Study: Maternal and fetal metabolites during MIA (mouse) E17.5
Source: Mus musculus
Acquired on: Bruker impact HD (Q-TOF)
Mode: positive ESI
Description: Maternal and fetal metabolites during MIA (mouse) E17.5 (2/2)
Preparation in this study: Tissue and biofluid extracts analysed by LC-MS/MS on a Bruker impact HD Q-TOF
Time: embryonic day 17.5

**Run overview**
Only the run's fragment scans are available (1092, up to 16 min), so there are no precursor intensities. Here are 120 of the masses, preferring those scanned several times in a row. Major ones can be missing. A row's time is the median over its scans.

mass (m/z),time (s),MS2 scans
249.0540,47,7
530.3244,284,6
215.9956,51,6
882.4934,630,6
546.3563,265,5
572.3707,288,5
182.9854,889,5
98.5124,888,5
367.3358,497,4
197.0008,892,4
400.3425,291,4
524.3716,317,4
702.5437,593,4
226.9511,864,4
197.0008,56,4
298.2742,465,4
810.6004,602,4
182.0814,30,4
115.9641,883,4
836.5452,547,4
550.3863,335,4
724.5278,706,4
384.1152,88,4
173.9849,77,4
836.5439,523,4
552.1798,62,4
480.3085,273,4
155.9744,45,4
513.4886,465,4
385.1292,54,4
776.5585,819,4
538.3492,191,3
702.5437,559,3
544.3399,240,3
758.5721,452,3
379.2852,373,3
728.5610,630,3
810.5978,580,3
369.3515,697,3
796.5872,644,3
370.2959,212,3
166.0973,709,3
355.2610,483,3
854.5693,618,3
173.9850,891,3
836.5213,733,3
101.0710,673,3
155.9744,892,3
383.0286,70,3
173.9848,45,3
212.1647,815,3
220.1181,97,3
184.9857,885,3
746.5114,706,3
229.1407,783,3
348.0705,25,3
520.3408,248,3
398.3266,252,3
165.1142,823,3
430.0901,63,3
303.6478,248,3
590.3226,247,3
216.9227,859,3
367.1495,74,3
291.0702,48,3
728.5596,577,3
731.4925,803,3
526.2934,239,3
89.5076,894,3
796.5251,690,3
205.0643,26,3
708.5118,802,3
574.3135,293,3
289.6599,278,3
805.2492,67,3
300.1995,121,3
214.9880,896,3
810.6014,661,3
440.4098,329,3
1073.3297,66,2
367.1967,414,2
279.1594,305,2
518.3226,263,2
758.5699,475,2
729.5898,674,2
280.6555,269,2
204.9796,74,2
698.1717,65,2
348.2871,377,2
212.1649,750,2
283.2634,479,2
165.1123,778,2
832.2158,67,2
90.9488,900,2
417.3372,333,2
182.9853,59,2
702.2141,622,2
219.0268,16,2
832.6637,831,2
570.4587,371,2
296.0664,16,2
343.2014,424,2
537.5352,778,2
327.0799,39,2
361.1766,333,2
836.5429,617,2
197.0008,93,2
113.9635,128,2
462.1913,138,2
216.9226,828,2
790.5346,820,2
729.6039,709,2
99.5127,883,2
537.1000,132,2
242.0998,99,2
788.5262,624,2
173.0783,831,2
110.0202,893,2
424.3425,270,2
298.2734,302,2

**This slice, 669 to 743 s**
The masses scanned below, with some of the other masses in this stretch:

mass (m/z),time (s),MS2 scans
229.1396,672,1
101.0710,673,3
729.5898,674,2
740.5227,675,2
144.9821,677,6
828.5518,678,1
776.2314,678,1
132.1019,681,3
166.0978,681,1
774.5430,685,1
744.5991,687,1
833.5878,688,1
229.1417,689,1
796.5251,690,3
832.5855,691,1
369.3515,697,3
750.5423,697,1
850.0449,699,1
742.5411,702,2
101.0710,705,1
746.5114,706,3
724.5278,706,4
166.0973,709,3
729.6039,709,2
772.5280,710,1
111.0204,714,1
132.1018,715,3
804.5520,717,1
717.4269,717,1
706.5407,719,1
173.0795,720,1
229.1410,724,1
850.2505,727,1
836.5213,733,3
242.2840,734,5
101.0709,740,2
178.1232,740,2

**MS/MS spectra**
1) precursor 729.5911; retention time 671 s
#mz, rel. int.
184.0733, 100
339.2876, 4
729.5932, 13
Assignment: sphingomyelin; SM 36:2;O2; C41H81N2O6P; [M+H]+. Only the total of carbons and double bonds is known.
Fragment ions: 729.5932 C41H82N2O6P+ precursor; 184.0733 C5H15NO4P+

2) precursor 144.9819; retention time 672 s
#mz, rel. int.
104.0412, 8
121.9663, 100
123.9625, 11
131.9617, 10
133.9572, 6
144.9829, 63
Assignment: Reads as inorganic or metal-containing ion.

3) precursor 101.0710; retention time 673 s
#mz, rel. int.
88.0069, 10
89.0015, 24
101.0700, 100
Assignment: Tentative composition C4H9N2O+.

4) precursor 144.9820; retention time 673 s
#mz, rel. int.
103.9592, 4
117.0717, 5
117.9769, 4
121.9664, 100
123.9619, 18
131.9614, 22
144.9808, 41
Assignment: Reads as inorganic or metal-containing ion.

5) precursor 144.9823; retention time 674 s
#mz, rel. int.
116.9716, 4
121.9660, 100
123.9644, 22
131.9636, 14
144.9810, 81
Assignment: Reads as inorganic or metal-containing ion.

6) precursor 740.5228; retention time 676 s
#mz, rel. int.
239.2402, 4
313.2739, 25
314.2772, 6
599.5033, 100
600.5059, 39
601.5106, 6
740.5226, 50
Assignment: Level 3: PE 36:4 | C41H74NO8P | [M+H]+. Only the total of carbons and double bonds is known.
Fragment ions: 740.5226 C41H75NO8P+ precursor; 599.5033 C39H67O4+ (loss of C2H8NO4P); 313.2739 C19H37O3+

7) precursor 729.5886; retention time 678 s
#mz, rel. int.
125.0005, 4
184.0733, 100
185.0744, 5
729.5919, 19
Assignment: sphingomyelin; SM 36:2;O2; C41H81N2O6P; [M+H]+.
Fragment ions: 729.5919 C41H82N2O6P+ precursor; 184.0733 C5H15NO4P+; 125.0005 C2H6O4P+

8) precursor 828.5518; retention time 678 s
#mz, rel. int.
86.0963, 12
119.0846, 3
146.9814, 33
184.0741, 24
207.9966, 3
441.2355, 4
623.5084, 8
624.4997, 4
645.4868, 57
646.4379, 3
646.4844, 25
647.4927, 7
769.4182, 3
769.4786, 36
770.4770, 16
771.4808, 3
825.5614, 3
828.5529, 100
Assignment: The ion is C46H80NNaO8P+. Likely class: Glycerophospholipids.
Fragment ions: 828.5529 C46H80NNaO8P+ precursor; 769.4786 C43H71NaO8P+ (loss of C3H9N); 146.9814 C2H5NaO4P+; 119.0846 C9H11+; 86.0963 C5H12N+

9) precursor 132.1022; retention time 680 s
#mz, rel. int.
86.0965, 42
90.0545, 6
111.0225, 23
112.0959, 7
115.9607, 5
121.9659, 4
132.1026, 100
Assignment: Likely formula C6H13NO2 ([M+H]+, ion C6H14NO2+). Likely class: Carboxylic acids and derivatives. A better scan would help confirm this.
Fragment ions: 132.1026 C6H14NO2+ precursor; 90.0545 C3H8NO2+ (loss of C3H6); 86.0965 C5H12N+ (loss of CH2O2)
Candidates for C6H13NO2 [M+H]+, with the chance of each: 16% Leucine, CC(C)CC(N)C(=O)O; 3% Isoleucine, CCC(C)C(N)C(=O)O; 81% none of these

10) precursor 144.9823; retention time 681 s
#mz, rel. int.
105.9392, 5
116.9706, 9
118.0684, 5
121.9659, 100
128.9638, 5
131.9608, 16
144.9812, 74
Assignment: Reads as inorganic or metal-containing ion.

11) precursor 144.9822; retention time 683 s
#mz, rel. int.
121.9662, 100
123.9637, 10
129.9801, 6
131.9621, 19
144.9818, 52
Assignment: Reads as inorganic or metal-containing ion.

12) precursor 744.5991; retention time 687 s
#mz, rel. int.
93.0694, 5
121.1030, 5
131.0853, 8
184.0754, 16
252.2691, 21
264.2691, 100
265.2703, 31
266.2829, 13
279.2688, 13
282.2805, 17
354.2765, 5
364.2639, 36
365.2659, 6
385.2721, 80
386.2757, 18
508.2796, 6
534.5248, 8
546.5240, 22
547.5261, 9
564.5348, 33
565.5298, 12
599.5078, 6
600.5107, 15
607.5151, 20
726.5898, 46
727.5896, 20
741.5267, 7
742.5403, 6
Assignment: Likely formula C42H81NO9 ([M+H]+, ion C42H82NO9+).
Fragment ions: 607.5151 C34H71O8+ (loss of C8H11NO); 600.5107 C39H68O4+•; 564.5348 C36H70NO3+ (loss of C6H12O6); 546.5240 C36H68NO2+ (loss of C6H14O7); 534.5248 C35H68NO2+; 385.2721 C25H37O3+; 364.2639 C25H34NO+; 279.2688 C19H35O+; 266.2829 C18H36N+; 264.2691 C18H34N+; 252.2691 C17H34N+; 184.0754 C12H10NO+; 131.0853 C10H11+; 93.0694 C7H9+

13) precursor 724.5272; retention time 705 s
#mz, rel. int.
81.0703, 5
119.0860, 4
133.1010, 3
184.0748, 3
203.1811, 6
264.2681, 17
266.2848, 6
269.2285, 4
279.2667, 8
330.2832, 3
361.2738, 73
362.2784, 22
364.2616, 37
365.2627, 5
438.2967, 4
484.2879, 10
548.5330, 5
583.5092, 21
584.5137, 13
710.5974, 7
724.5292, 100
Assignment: Likely formula C41H74NO7P ([M+H]+, ion C41H75NO7P+). Likely class: Glycerophospholipids.
Fragment ions: 724.5292 C41H75NO7P+ precursor; 584.5137 C35H71NO3P+ (loss of C6H4O4); 583.5092 C39H67O3+ (loss of C2H8NO4P); 438.2967 C21H45NO6P+; 364.2616 C18H39NO4P+; 361.2738 C23H37O3+; 266.2848 C18H36N+; 264.2681 C18H34N+; 184.0748 C12H10NO+; 133.1010 C10H13+; 119.0860 C9H11+; 81.0703 C6H9+

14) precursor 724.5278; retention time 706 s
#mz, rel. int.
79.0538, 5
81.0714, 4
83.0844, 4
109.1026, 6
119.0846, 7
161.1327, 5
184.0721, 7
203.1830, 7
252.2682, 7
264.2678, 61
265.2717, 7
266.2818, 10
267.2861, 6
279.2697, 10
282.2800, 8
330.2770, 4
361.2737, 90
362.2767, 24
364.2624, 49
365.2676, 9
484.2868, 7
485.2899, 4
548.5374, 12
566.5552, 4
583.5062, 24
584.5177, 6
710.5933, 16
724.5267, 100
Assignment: The ion is C41H75NO7P+. Likely class: Glycerophospholipids.
Fragment ions: 724.5267 C41H75NO7P+ precursor; 584.5177 C35H71NO3P+ (loss of C6H4O4); 583.5062 C39H67O3+ (loss of C2H8NO4P); 548.5374 C36H70NO2+ (loss of C5H5O5P); 364.2624 C25H34NO+; 361.2737 C23H37O3+; 264.2678 C18H34N+; 252.2682 C17H34N+; 184.0721 C5H15NO4P+; 161.1327 C12H17+; 119.0846 C9H11+; 79.0538 C6H7+

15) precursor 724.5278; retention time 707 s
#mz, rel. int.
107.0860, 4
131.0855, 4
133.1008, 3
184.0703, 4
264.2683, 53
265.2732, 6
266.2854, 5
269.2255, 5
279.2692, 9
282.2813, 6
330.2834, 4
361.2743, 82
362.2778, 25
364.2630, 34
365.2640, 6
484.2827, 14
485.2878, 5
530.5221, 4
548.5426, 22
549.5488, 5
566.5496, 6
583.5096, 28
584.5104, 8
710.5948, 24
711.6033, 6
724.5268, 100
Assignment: The ion is C41H75NO7P+. Likely class: Glycerophospholipids.
Fragment ions: 724.5268 C41H75NO7P+ precursor; 583.5096 C39H67O3+ (loss of C2H8NO4P); 566.5496 C36H72NO3+ (loss of C5H3O4P); 484.2827 C25H43NO6P+; 364.2630 C25H34NO+; 361.2743 C23H37O3+; 269.2255 C20H29+; 264.2683 C18H34N+; 133.1008 C10H13+; 131.0855 C10H11+; 107.0860 C8H11+

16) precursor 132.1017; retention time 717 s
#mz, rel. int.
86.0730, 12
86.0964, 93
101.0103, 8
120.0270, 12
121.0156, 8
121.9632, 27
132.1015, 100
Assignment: Likely formula C6H13NO2 ([M+H]+, ion C6H14NO2+). Likely class: Carboxylic acids and derivatives.
Fragment ions: 132.1015 C6H14NO2+ precursor; 86.0964 C5H12N+ (loss of CH2O2)
Candidates for C6H13NO2 [M+H]+, with the chance of each: 16% Isoleucine, CCC(C)C(N)C(=O)O; 5% Leucine, CC(C)CC(N)C(=O)O; 79% none of these

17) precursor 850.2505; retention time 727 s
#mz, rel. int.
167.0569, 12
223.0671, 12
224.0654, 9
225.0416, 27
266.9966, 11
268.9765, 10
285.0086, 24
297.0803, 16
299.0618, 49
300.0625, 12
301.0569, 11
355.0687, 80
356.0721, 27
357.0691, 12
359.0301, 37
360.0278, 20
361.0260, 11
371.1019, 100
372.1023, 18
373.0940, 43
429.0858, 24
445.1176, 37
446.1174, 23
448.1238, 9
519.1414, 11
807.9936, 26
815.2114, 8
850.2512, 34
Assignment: Reads as siloxane background ion.

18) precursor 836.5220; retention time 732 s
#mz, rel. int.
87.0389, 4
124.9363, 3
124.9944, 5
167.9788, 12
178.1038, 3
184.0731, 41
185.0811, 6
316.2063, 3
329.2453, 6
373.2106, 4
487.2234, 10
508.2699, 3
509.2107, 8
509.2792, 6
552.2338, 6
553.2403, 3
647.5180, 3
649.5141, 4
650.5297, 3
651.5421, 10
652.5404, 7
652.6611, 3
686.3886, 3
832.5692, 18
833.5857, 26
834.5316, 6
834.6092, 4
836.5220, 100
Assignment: The ion is best explained as C49H75NO8P+.
Fragment ions: 836.5220 C49H75NO8P+ precursor; 652.5404 C43H72O4+•; 650.5297 C46H68NO+ (loss of C3H7O7P); 647.5180 C47H67O+ (loss of C2H8NO7P); 509.2792 C31H42O4P+; 487.2234 C27H36O6P+; 316.2063 C23H26N+; 185.0811 C9H13O4+; 184.0731 C5H15NO4P+

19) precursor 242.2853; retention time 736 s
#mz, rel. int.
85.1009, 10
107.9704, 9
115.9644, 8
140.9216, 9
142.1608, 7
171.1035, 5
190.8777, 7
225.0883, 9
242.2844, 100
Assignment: Tentative composition C16H36N+. A better scan would help confirm this.

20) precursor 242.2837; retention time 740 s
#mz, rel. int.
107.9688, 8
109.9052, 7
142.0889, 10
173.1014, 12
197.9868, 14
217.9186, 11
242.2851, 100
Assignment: The ion is C16H36N+. A better scan would help confirm this.

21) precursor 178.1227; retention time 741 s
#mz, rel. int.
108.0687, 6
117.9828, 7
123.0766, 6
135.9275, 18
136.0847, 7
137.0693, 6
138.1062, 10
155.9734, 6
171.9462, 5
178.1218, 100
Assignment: Tentative composition C11H16NO+.

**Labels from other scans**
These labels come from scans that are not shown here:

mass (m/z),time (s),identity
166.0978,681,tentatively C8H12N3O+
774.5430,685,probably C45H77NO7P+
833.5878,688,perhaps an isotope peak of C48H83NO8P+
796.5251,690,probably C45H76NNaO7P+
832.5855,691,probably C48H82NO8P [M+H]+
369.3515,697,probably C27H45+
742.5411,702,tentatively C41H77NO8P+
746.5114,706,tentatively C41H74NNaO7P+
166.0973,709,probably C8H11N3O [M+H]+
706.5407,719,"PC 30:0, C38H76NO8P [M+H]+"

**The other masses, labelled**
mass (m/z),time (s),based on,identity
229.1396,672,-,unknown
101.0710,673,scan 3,tentatively C4H9N2O+
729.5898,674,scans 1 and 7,"SM 36:2;O2, C41H81N2O6P [M+H]+"
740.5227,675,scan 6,"PE 36:4, C41H74NO8P [M+H]+"
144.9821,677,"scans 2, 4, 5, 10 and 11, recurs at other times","probably an inorganic or metal-containing ion (perhaps background, or a peak's tail)"
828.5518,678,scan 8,C46H80NNaO8P+
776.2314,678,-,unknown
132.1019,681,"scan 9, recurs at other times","probably C6H13NO2 [M+H]+ (perhaps background, or a peak's tail)"
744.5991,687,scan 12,probably C42H81NO9 [M+H]+
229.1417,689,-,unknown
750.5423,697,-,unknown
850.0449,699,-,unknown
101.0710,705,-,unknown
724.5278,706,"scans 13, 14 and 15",probably C41H74NO7P [M+H]+
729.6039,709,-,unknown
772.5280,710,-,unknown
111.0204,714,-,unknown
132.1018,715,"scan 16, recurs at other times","probably C6H13NO2 [M+H]+ (perhaps background, or a peak's tail)"
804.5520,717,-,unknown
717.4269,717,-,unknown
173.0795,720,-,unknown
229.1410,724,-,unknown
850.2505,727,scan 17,probably a siloxane background ion
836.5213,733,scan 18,C49H75NO8P+
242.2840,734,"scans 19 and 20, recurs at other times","tentatively C16H36N+ (perhaps background, or a peak's tail)"
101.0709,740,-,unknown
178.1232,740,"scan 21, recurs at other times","tentatively C11H16NO+ (perhaps background, or a peak's tail)"